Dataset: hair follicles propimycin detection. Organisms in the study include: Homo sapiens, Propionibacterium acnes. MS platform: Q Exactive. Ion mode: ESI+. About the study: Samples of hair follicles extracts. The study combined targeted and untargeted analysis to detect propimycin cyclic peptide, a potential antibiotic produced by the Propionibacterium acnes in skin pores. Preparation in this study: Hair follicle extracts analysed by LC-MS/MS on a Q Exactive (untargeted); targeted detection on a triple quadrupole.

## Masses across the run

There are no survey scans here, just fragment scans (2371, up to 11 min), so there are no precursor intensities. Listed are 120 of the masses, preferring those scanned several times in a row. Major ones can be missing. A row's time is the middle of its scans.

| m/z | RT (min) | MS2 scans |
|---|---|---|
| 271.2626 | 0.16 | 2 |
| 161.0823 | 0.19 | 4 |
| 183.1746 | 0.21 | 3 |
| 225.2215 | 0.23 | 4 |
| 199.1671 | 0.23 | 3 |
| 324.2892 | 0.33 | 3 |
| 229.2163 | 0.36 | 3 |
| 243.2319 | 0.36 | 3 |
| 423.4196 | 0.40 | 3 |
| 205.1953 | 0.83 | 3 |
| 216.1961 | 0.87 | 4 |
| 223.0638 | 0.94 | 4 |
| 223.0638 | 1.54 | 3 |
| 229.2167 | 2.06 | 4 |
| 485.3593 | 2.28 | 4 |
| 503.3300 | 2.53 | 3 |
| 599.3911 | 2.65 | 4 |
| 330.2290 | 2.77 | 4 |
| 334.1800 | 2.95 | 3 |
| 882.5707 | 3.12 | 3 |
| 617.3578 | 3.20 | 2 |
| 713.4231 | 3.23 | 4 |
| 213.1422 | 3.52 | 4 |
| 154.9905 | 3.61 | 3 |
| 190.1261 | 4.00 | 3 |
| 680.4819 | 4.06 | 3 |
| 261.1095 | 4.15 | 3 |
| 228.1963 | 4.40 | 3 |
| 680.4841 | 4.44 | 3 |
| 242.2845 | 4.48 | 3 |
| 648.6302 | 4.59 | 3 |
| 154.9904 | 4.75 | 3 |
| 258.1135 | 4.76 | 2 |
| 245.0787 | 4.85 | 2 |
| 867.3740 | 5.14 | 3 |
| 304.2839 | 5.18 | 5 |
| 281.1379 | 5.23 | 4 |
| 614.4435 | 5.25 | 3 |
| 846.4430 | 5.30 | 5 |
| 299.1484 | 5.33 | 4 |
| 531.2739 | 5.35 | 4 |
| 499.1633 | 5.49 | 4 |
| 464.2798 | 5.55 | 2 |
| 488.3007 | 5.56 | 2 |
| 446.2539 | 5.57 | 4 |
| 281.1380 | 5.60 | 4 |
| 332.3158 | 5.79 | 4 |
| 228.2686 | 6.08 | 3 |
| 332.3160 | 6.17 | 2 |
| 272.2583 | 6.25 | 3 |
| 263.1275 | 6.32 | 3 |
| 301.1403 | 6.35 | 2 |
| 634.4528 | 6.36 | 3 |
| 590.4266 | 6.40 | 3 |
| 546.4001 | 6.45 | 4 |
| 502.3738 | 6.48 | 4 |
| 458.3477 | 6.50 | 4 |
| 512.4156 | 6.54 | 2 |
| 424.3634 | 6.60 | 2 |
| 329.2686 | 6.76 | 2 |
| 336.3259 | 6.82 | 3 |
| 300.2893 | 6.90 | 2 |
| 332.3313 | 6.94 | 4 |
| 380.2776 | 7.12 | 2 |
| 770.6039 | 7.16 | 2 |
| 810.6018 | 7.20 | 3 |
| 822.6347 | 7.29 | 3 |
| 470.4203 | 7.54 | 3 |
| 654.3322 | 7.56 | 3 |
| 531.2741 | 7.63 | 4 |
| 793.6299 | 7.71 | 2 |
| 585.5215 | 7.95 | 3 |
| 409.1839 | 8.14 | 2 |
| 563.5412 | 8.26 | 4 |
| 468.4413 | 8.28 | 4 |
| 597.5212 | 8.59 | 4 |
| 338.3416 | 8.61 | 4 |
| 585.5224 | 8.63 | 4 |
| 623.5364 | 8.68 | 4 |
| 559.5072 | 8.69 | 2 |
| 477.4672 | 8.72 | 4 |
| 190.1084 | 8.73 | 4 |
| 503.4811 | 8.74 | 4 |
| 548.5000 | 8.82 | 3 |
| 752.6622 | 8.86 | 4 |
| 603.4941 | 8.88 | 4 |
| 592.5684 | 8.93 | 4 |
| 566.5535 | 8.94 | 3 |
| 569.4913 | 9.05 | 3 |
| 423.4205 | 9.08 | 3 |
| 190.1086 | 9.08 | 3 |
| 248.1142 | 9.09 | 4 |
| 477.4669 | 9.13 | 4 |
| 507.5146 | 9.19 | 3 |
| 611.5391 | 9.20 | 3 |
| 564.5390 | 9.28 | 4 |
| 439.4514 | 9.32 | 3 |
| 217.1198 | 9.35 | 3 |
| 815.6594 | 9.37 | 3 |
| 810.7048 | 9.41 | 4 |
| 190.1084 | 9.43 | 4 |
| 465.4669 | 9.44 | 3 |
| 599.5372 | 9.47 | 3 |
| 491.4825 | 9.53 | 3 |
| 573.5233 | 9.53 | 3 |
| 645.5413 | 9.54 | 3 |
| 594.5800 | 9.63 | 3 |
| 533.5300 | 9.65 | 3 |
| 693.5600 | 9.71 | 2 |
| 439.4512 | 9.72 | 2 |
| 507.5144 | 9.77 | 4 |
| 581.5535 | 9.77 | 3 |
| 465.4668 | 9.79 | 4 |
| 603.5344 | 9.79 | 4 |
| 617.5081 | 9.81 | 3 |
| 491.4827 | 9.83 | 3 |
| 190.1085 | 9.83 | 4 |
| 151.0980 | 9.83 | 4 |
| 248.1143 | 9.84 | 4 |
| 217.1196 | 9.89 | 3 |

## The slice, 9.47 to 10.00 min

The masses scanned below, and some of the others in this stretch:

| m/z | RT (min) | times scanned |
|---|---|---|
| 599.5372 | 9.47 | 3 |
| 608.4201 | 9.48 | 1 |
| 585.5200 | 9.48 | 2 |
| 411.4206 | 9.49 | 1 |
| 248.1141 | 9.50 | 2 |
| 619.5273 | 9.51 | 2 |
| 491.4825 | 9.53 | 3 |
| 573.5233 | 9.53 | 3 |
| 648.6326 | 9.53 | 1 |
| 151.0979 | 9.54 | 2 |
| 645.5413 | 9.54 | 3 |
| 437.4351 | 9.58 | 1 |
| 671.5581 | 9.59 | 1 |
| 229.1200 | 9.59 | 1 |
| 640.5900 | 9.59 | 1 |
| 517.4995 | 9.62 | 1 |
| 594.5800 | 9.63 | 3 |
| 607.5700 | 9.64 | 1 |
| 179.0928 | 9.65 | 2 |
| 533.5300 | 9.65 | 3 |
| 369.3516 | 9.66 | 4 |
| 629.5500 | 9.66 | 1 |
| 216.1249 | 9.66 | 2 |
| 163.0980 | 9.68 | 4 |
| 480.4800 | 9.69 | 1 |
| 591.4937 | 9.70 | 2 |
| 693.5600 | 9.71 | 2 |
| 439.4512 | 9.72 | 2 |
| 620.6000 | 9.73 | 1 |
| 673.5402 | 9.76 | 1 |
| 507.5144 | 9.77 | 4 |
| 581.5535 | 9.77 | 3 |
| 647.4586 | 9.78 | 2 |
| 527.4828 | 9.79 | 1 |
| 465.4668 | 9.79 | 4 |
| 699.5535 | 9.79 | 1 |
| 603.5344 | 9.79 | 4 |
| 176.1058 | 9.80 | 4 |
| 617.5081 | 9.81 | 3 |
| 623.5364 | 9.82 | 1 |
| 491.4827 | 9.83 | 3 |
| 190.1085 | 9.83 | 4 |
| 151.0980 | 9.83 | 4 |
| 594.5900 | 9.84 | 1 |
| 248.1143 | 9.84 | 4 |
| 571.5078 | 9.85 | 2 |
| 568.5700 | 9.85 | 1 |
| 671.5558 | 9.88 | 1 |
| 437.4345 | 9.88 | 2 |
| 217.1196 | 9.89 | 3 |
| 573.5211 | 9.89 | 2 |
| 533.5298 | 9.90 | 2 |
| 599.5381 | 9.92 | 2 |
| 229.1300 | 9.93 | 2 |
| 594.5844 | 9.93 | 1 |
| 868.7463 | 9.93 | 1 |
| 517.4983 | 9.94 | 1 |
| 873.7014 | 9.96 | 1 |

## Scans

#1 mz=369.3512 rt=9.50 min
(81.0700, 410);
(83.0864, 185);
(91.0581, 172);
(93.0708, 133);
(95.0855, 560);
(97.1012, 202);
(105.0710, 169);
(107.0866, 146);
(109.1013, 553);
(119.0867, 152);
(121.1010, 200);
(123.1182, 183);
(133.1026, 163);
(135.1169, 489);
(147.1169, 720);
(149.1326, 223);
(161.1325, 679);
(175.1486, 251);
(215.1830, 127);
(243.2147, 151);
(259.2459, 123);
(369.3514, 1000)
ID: Composition C27H45+; not identified further. (p = 1.00). Likely class: Steroids and steroid derivatives.
Peak assignments: 81.0700 C6H9+; 83.0864 C6H11+; 93.0708 C7H9+; 95.0855 C7H11+; 97.1012 C7H13+; 107.0866 C8H11+; 109.1013 C8H13+; 147.1169 C11H15+; 149.1326 C11H17+; 161.1325 C12H17+; 175.1486 C13H19+; 369.3514 C27H45+ (precursor)

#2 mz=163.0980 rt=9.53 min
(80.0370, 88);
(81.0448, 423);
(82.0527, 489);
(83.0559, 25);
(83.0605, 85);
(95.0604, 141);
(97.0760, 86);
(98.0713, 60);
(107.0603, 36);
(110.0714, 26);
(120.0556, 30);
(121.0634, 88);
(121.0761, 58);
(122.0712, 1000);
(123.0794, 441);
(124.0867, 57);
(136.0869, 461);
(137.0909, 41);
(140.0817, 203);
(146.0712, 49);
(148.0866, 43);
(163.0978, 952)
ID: Composition C8H11N4+; not identified further. (p = 1.00).
Peak assignments: 81.0448 C4H5N2+; 83.0605 C4H7N2+; 95.0604 C5H7N2+; 97.0760 C5H9N2+; 98.0713 C4H8N3+; 121.0761 C7H9N2+; 122.0712 C6H8N3+; 123.0794 C6H9N3+•; 124.0867 C6H10N3+; 136.0869 C7H10N3+; 146.0712 C8H8N3+; 163.0978 C8H11N4+ (precursor)

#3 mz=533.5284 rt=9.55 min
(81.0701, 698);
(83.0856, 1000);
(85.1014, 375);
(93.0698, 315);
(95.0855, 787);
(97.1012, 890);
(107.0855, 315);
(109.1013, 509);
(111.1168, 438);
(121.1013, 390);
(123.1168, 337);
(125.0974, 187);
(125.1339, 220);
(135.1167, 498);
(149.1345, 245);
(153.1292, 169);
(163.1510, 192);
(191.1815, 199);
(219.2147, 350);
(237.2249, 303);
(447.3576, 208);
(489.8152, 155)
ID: Ion C36H69O2+, likely [M+H]+ of C36H68O2; structure open. (p = 0.73).
Possible structures for C36H68O2 [M+H]+ (probability): [(Z)-icos-8-enyl] (Z)-hexadec-6-enoate, CCCCCCCCCC=CCCCCC(=O)OCCCCCCCC=CCCCCCCCCCCC, p=44%; other, p=56%
Peak assignments: 81.0701 C6H9+; 83.0856 C6H11+; 85.1014 C6H13+; 93.0698 C7H9+; 95.0855 C7H11+; 97.1012 C7H13+; 107.0855 C8H11+; 109.1013 C8H13+; 111.1168 C8H15+

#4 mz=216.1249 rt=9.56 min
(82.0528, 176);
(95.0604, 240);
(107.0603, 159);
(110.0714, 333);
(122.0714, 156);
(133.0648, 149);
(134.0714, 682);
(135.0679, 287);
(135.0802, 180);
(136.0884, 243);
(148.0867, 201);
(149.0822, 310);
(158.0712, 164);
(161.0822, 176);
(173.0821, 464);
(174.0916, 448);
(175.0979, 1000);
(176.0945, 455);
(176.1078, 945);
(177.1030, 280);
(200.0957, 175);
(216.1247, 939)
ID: Best ion formula, uncertain: C11H14N5+. This spectrum alone may not be enough to confirm it. (p = 0.73).
Peak assignments: 95.0604 C5H7N2+; 107.0603 C6H7N2+; 110.0714 C5H8N3+; 122.0714 C6H8N3+; 134.0714 C7H8N3+; 148.0867 C8H10N3+; 149.0822 C7H9N4+; 158.0712 C9H8N3+; 161.0822 C8H9N4+; 173.0821 C9H9N4+; 175.0979 C9H11N4+; 216.1247 C11H14N5+ (precursor)

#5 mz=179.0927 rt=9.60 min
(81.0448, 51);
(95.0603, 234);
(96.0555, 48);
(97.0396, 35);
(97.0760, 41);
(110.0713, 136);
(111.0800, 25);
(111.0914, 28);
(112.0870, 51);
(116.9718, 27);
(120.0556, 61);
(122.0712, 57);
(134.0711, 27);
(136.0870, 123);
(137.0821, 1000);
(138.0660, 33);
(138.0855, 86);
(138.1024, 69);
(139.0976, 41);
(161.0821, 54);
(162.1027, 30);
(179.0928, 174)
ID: Ion C8H11N4O+, likely [M+H]+ of C8H10N4O; structure open. (p = 0.83).
Peak assignments: 81.0448 C4H5N2+; 95.0603 C5H7N2+; 96.0555 C4H6N3+; 97.0760 C5H9N2+; 110.0713 C5H8N3+; 112.0870 C5H10N3+; 120.0556 C6H6N3+; 122.0712 C6H8N3+; 136.0870 C7H10N3+; 137.0821 C6H9N4+; 161.0821 C8H9N4+; 179.0928 C8H11N4O+ (precursor)

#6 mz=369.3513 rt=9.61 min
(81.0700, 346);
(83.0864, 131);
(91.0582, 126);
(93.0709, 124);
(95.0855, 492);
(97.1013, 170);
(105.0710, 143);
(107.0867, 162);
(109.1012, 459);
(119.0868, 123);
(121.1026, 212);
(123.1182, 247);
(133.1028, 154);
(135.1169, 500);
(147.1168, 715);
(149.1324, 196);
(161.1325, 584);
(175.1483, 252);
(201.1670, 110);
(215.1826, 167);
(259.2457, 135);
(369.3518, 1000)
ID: Composition C27H45+; not identified further. (p = 1.00). Likely class: Steroids and steroid derivatives.
Peak assignments: 81.0700 C6H9+; 83.0864 C6H11+; 93.0709 C7H9+; 95.0855 C7H11+; 97.1013 C7H13+; 109.1012 C8H13+; 147.1168 C11H15+; 149.1324 C11H17+; 161.1325 C12H17+; 175.1483 C13H19+; 369.3518 C27H45+ (precursor)

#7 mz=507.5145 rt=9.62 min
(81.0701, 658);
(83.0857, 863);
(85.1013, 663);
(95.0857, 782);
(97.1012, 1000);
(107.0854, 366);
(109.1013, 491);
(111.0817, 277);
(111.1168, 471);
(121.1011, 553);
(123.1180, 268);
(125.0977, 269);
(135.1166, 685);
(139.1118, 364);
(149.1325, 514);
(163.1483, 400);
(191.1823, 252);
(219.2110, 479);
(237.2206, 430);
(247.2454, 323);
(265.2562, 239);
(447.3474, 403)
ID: Ion C34H67O2+, likely [M+H]+ of C34H66O2; structure open. (p = 0.74).
Possible structures for C34H66O2 [M+H]+ (probability): CCCCCCCCC=CCCCCCC(=O)OCCCCCCCCCCCCCCCCCC (in silico), p=13%; other, p=87%
Peak assignments: 81.0701 C6H9+; 83.0857 C6H11+; 85.1013 C6H13+; 95.0857 C7H11+; 97.1012 C7H13+; 107.0854 C8H11+; 109.1013 C8H13+; 111.1168 C8H15+; 139.1118 C9H15O+; 149.1325 C11H17+; 163.1483 C12H19+; 219.2110 C16H27+; 237.2206 C16H29O+

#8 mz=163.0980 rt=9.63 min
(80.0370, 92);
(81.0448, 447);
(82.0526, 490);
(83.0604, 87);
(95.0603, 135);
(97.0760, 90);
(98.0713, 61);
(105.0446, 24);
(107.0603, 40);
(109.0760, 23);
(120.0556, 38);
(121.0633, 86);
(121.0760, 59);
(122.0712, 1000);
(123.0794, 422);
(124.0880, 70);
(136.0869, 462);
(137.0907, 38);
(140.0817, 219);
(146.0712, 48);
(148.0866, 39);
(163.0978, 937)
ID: Composition C8H11N4+; not identified further. (p = 1.00).
Peak assignments: 81.0448 C4H5N2+; 83.0604 C4H7N2+; 95.0603 C5H7N2+; 97.0760 C5H9N2+; 98.0713 C4H8N3+; 107.0603 C6H7N2+; 121.0760 C7H9N2+; 122.0712 C6H8N3+; 123.0794 C6H9N3+•; 124.0880 C6H10N3+; 136.0869 C7H10N3+; 146.0712 C8H8N3+; 163.0978 C8H11N4+ (precursor)

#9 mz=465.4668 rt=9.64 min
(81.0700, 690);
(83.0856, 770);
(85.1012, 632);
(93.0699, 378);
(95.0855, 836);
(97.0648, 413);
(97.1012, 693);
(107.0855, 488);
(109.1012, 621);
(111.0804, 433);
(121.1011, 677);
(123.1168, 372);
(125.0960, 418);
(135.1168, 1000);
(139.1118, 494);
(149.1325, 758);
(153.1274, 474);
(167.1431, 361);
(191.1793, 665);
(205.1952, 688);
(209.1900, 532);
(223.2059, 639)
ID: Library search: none. Candidate ion formulas, none certain: C31H61O2+ 0.76. Assuming C31H61O2+: fragment formulas: 223.2059 C15H27O+, 209.1900 C14H25O+, 205.1952 C15H25+, 191.1793 C14H23+, 167.1431 C11H19O+, 153.1274 C10H17O+, 149.1325 C11H17+, 139.1118 C9H15O+, 125.0960 C8H13O+, 111.0804 C7H11O+, 109.1012 C8H13+, 107.0855 C8H11+, 97.1012 C7H13+, 97.0648 C6H9O+, 95.0855 C7H11+, 93.0699 C7H9+, 85.1012 C6H13+, 83.0856 C6H11+, 81.0700 C6H9+.

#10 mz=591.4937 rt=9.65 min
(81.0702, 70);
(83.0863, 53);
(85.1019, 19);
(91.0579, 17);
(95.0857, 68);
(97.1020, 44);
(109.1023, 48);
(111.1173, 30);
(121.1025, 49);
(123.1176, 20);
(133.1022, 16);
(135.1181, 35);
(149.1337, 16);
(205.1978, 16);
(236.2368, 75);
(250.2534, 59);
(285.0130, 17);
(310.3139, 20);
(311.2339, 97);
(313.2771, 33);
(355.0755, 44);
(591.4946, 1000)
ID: Best ion formula, uncertain: C35H68NaO5+. A better scan would help confirm this.

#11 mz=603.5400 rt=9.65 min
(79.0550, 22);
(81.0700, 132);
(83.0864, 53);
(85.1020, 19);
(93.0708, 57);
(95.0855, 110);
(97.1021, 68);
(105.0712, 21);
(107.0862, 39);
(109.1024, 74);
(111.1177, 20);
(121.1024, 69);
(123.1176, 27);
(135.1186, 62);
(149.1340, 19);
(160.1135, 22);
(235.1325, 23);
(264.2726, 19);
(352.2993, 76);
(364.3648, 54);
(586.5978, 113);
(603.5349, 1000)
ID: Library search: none. No formula scored well. Low-mass fragments fit 111.1177 C8H15+, 107.0862 C8H11+, 97.1021 C7H13+, 95.0855 C7H11+, 93.0708 C7H9+, 85.1020 C6H13+, 83.0864 C6H11+, 81.0700 C6H9+, 79.0550 C6H7+.

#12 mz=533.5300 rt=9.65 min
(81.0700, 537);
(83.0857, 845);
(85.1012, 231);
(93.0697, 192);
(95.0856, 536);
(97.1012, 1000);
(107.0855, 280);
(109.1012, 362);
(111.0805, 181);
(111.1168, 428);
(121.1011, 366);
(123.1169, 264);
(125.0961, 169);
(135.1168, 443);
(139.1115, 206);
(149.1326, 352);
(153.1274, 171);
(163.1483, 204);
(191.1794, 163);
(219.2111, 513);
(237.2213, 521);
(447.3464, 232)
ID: Ion C36H69O2+, likely [M+H]+ of C36H68O2; structure open. (p = 0.75).
Possible structures for C36H68O2 [M+H]+ (probability): [(Z)-icos-8-enyl] (Z)-hexadec-6-enoate, CCCCCCCCCC=CCCCCC(=O)OCCCCCCCC=CCCCCCCCCCCC, p=44%; other, p=56%
Peak assignments: 81.0700 C6H9+; 83.0857 C6H11+; 85.1012 C6H13+; 93.0697 C7H9+; 95.0856 C7H11+; 97.1012 C7H13+; 107.0855 C8H11+; 109.1012 C8H13+; 111.0805 C7H11O+; 111.1168 C8H15+; 125.0961 C8H13O+; 139.1115 C9H15O+; 149.1326 C11H17+; 153.1274 C10H17O+; 163.1483 C12H19+; 191.1794 C14H23+; 219.2111 C16H27+; 237.2213 C16H29O+

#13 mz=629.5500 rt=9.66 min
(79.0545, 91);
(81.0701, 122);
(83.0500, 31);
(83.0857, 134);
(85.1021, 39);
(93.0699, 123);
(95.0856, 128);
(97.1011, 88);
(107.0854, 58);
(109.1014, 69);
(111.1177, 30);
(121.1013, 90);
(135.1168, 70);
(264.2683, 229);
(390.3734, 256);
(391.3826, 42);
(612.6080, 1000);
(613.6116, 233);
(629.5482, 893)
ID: Best ion formula, uncertain: C41H73O4+.

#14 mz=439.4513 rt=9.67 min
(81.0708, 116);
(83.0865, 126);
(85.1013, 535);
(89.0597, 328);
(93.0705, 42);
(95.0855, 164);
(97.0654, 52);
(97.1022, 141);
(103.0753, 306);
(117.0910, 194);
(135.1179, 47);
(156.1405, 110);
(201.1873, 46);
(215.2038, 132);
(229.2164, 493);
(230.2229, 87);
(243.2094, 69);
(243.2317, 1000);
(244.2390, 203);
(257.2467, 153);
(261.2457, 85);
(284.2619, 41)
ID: Ion C29H59O2+, likely [M+H]+ of C29H58O2; structure open. (p = 0.96). Likely class: Fatty Acyls.
Possible structures for C29H58O2 [M+H]+ (probability): CCCCCCCCCCCCCCOC(=O)CCCCCCCCCCC(C)CC (in silico), p=10%; tetradecyl pentadecanoate, CCCCCCCCCCCCCCOC(=O)CCCCCCCCCCCCCC, p=6%; other, p=84%
Peak assignments: 81.0708 C6H9+; 83.0865 C6H11+; 85.1013 C6H13+; 93.0705 C7H9+; 95.0855 C7H11+; 97.0654 C6H9O+; 97.1022 C7H13+; 103.0753 C5H11O2+; 117.0910 C6H13O2+; 229.2164 C14H29O2+; 243.2317 C15H31O2+; 257.2467 C16H33O2+

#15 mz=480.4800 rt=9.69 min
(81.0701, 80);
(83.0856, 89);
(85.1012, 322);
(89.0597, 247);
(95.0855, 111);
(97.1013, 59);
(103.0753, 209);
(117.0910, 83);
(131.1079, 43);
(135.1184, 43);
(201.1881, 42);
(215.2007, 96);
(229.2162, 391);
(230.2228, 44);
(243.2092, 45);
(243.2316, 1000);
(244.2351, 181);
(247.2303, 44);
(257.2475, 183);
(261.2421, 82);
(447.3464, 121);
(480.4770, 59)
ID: Best ion formula, uncertain: C31H62NO2+. Another ion of the same compound would help confirm this. (p = 0.51).
Peak assignments: 81.0701 C6H9+; 83.0856 C6H11+; 85.1012 C6H13+; 95.0855 C7H11+; 97.1013 C7H13+; 103.0753 C5H11O2+; 117.0910 C6H13O2+; 215.2007 C13H27O2+; 229.2162 C14H29O2+; 243.2316 C15H31O2+; 257.2475 C16H33O2+; 480.4770 C31H62NO2+ (precursor)

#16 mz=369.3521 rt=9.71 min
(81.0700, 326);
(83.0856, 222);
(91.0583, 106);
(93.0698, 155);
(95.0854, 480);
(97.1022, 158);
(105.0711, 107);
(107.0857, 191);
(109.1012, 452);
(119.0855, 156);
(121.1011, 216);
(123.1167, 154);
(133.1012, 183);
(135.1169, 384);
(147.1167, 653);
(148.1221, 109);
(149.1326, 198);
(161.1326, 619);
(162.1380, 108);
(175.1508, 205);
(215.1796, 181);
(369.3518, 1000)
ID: Composition C27H45+; not identified further. (p = 1.00). Likely class: Steroids and steroid derivatives.
Peak assignments: 81.0700 C6H9+; 83.0856 C6H11+; 93.0698 C7H9+; 95.0854 C7H11+; 97.1022 C7H13+; 107.0857 C8H11+; 109.1012 C8H13+; 119.0855 C9H11+; 133.1012 C10H13+; 147.1167 C11H15+; 149.1326 C11H17+; 161.1326 C12H17+; 215.1796 C16H23+; 369.3518 C27H45+ (precursor)

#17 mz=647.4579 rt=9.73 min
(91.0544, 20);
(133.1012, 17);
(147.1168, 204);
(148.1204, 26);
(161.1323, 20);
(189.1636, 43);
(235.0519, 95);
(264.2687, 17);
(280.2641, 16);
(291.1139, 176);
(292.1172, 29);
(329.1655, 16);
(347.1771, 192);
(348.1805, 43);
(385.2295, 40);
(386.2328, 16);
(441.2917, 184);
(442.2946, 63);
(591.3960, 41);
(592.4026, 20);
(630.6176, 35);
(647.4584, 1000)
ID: [M+H]+ of C42H63O3P; best candidate, uncertain: Irgafos 168, CC(C)(C)c1ccc(OP(Oc2ccc(C(C)(C)C)cc2C(C)(C)C)Oc2ccc(C(C)(C)C)cc2C(C)(C)C)c(C(C)(C)C)c1. (p = 0.60).
Possible structures for C42H63O3P [M+H]+ (probability): Irgafos 168, CC(C)(C)c1ccc(OP(Oc2ccc(C(C)(C)C)cc2C(C)(C)C)Oc2ccc(C(C)(C)C)cc2C(C)(C)C)c(C(C)(C)C)c1, p=60%; tris(3,5-ditert-butylphenyl) phosphite, CC(C)(C)c1cc(OP(Oc2cc(C(C)(C)C)cc(C(C)(C)C)c2)Oc2cc(C(C)(C)C)cc(C(C)(C)C)c2)cc(C(C)(C)C)c1, p=4%; other, p=36%
Peak assignments: 91.0544 C7H7+; 133.1012 C10H13+; 147.1168 C11H15+; 161.1323 C12H17+; 189.1636 C14H21+; 235.0519 C12H12O3P+; 291.1139 C16H20O3P+; 347.1771 C20H28O3P+; 591.3960 C38H56O3P+; 647.4584 C42H64O3P+ (precursor)

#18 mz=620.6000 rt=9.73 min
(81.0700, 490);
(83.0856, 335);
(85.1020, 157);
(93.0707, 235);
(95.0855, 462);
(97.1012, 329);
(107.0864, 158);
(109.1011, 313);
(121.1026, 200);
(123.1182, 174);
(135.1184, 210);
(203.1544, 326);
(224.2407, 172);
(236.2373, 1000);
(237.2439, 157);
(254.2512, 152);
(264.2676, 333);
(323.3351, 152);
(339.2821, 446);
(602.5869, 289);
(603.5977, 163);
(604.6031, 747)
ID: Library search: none. Candidate ion formulas, none certain: C40H78NO3+ 0.86. If right, neutral C40H77NO3, [M+H]+. Assuming C40H78NO3+: assigned ions: 602.5869 C40H76NO2+, 264.2676 C18H34N+, 236.2373 C16H30N+, 109.1011 C8H13+, 107.0864 C8H11+, 97.1012 C7H13+, 95.0855 C7H11+, 93.0707 C7H9+, 85.1020 C6H13+, 83.0856 C6H11+, 81.0700 C6H9+. Losses from the precursor: H2O to 602.5869.

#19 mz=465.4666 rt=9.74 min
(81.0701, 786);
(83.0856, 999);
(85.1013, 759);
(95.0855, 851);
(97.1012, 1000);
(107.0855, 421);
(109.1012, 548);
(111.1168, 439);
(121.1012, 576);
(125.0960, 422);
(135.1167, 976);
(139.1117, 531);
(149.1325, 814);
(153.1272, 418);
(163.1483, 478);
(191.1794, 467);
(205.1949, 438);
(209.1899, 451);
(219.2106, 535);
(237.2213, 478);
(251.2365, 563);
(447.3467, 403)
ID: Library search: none. Candidate ion formulas, none certain: C31H61O2+ 0.80. Assuming C31H61O2+: peaks explained: 251.2365 C17H31O+, 237.2213 C16H29O+, 219.2106 C16H27+, 209.1899 C14H25O+, 205.1949 C15H25+, 191.1794 C14H23+, 163.1483 C12H19+, 153.1272 C10H17O+, 149.1325 C11H17+, 139.1117 C9H15O+, 125.0960 C8H13O+, 111.1168 C8H15+, 109.1012 C8H13+, 107.0855 C8H11+, 97.1012 C7H13+, 95.0855 C7H11+, 85.1013 C6H13+, 83.0856 C6H11+, 81.0701 C6H9+.

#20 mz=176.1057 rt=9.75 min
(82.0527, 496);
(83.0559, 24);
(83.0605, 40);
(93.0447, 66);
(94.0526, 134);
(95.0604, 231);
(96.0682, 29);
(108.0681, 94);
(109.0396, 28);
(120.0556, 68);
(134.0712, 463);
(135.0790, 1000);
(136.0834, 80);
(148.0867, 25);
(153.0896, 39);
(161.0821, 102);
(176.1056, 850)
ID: Best ion formula, uncertain: C11H14NO+. This spectrum alone may not be enough to confirm it.

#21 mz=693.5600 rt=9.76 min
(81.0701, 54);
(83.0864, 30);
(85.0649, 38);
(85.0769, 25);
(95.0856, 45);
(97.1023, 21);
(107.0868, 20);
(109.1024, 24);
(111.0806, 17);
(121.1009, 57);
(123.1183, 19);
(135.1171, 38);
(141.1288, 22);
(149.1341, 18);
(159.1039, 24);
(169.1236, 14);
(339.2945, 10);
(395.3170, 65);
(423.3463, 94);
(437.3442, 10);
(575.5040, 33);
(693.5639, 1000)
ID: Ion C40H78NaO7+, likely [M+Na]+ of C40H78O7; structure open. Another ion of the same compound would help confirm this. (p = 0.81).
Peak assignments: 81.0701 C6H9+; 83.0864 C6H11+; 85.0649 C5H9O+; 95.0856 C7H11+; 111.0806 C7H11O+; 395.3170 C24H43O4+; 693.5639 C40H78NaO7+ (precursor)

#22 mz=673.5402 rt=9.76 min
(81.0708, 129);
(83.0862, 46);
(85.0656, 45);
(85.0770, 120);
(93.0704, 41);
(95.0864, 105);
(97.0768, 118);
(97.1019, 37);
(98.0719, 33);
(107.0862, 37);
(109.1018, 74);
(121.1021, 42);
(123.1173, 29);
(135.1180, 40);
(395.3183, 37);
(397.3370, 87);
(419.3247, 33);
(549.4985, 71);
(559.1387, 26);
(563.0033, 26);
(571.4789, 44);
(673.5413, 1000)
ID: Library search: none. No formula scored well. Low-mass fragments fit 109.1018 C8H13+, 107.0862 C8H11+, 97.1019 C7H13+, 97.0768 C5H9N2+, 95.0864 C7H11+, 93.0704 C7H9+, 85.0770 C4H9N2+, 85.0656 C5H9O+, 83.0862 C6H11+, 81.0708 C6H9+.

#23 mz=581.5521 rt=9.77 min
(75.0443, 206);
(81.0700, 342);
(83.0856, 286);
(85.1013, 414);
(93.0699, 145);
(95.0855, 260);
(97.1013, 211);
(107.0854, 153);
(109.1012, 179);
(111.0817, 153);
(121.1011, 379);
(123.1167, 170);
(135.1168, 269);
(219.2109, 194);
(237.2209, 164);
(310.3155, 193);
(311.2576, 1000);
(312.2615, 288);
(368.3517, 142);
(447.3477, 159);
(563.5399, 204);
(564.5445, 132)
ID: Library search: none. Candidate ion formulas, none certain: C37H73O4+ 0.87. If right, neutral C37H72O4, [M+H]+. Assuming C37H73O4+: fragments: 563.5399 C37H71O3+, 311.2576 C19H35O3+, 237.2209 C16H29O+, 219.2109 C16H27+, 109.1012 C8H13+, 107.0854 C8H11+, 97.1013 C7H13+, 95.0855 C7H11+, 93.0699 C7H9+, 85.1013 C6H13+, 83.0856 C6H11+, 81.0700 C6H9+, 75.0443 C3H7O2+. Losses from the precursor: H2O to 563.5399.

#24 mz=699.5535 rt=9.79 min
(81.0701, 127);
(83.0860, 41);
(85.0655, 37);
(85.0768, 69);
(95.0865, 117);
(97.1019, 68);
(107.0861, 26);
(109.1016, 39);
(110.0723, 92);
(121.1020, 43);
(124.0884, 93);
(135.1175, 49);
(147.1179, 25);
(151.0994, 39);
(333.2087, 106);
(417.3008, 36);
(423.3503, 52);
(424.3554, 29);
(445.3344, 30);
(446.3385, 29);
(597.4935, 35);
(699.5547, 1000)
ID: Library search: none. No formula scored well. Low-mass fragments fit 147.1179 C11H15+, 109.1016 C8H13+, 107.0861 C8H11+, 97.1019 C7H13+, 95.0865 C7H11+, 85.0768 C4H9N2+, 85.0655 C5H9O+, 83.0860 C6H11+, 81.0701 C6H9+.

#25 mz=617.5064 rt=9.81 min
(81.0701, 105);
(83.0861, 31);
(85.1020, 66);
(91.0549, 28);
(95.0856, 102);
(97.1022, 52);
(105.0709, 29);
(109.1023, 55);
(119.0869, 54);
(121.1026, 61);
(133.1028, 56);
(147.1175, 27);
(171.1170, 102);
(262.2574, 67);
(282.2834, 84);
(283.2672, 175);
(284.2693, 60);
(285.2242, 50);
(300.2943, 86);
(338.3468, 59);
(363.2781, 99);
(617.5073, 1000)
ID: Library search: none. No formula scored well. Low-mass fragments fit 171.1170 C13H15+, 147.1175 C11H15+, 105.0709 C8H9+, 97.1022 C7H13+, 95.0856 C7H11+, 91.0549 C7H7+, 85.1020 C6H13+, 83.0861 C6H11+, 81.0701 C6H9+. Possible markers: 91.0549 (benzyl or tropylium).

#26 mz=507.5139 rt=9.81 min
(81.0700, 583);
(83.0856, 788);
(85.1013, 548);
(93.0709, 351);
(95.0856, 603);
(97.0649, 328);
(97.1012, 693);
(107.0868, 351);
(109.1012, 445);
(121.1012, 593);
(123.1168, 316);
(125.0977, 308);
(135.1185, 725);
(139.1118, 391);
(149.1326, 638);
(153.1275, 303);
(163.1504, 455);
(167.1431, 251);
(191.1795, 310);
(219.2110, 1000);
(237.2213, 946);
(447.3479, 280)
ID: Ion C34H67O2+, likely [M+H]+ of C34H66O2; structure open. (p = 0.74).
Possible structures for C34H66O2 [M+H]+ (probability): CCCCCCCCC=CCCCCCC(=O)OCCCCCCCCCCCCCCCCCC (in silico), p=13%; other, p=87%
Peak assignments: 81.0700 C6H9+; 83.0856 C6H11+; 85.1013 C6H13+; 93.0709 C7H9+; 95.0856 C7H11+; 97.0649 C6H9O+; 97.1012 C7H13+; 109.1012 C8H13+; 139.1118 C9H15O+; 149.1326 C11H17+; 153.1275 C10H17O+; 167.1431 C11H19O+; 191.1795 C14H23+; 219.2110 C16H27+; 237.2213 C16H29O+

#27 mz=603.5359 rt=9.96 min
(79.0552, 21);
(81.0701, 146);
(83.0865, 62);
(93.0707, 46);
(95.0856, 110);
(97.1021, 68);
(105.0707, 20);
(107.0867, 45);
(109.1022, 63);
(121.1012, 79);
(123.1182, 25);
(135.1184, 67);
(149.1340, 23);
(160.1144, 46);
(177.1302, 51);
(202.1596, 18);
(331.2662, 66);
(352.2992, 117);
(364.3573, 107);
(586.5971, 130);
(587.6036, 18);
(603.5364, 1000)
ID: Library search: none. No formula scored well. Low-mass fragments fit 109.1022 C8H13+, 105.0707 C8H9+, 97.1021 C7H13+, 95.0856 C7H11+, 93.0707 C7H9+, 83.0865 C6H11+, 81.0701 C6H9+, 79.0552 C6H7+.

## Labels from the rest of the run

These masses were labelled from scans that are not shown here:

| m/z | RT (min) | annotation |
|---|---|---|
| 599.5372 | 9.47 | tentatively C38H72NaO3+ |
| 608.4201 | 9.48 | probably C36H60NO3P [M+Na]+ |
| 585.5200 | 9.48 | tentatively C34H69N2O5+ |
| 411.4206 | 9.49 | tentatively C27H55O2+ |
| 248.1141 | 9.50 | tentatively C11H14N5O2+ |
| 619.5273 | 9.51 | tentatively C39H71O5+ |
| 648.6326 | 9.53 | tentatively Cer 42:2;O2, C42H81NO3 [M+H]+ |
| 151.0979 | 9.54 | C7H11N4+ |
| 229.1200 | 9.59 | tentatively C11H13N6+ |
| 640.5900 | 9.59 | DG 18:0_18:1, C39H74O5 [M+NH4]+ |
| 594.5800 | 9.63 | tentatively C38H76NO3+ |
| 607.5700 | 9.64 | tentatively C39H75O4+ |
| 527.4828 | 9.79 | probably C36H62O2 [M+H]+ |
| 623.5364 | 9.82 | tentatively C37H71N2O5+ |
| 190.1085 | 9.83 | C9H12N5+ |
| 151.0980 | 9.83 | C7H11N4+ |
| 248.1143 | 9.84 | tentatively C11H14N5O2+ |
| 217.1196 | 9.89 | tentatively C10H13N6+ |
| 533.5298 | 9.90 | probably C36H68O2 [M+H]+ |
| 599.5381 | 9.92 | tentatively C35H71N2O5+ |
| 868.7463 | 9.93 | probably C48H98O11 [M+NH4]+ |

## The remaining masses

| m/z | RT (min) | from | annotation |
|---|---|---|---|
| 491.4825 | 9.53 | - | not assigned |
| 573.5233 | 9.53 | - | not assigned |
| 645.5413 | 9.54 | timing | probably [M+Na]+ of the molecule that gives 640.5900 (DG 18:0_18:1) |
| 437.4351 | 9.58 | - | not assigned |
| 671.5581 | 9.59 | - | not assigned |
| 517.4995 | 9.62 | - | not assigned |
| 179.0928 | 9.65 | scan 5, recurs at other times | probably C8H10N4O [M+H]+ (perhaps background, or a peak's tail) |
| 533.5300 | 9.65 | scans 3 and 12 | probably C36H68O2 [M+H]+ |
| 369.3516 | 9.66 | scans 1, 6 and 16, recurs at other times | C27H45+ (perhaps background, or a peak's tail) |
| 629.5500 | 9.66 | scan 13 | tentatively C41H73O4+ |
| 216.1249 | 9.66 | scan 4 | tentatively C11H14N5+ |
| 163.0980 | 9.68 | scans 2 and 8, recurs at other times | C8H11N4+ (perhaps background, or a peak's tail) |
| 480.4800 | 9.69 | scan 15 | tentatively C31H62NO2+ |
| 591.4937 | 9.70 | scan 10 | tentatively C35H68NaO5+ |
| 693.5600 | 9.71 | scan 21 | probably C40H78O7 [M+Na]+ |
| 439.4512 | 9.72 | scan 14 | probably C29H58O2 [M+H]+ |
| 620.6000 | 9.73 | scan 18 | not assigned |
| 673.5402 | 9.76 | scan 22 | not assigned |
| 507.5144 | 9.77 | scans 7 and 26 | probably C34H66O2 [M+H]+ |
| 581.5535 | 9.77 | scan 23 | not assigned |
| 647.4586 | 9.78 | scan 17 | tentatively Irgafos 168, C42H63O3P [M+H]+, usually a lab contaminant |
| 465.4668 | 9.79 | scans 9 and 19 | not assigned |
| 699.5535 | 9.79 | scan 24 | not assigned |
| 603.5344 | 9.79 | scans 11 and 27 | not assigned |
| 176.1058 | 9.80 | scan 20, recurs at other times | tentatively C11H14NO+ (perhaps background, or a peak's tail) |
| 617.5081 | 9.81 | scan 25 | not assigned |
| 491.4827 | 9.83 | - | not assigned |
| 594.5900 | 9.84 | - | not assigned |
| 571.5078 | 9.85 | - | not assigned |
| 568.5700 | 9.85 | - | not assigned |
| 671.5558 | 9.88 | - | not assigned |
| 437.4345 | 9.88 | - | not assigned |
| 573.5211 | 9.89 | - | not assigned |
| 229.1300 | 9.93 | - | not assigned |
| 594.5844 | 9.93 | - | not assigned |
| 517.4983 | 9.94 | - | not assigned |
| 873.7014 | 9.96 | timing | probably [M+Na]+ of the molecule that gives 868.7463 (C48H98O11) |

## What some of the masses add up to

- At 9.59 min, 2 masses probably come from one molecule, DG 18:0_18:1 (C39H74O5): 640.5900 [M+NH4]+ and 645.5413 [M+Na]+.
- At 9.93 min, 2 masses probably come from one molecule, C48H98O11: 868.7463 [M+NH4]+ and 873.7014 [M+Na]+.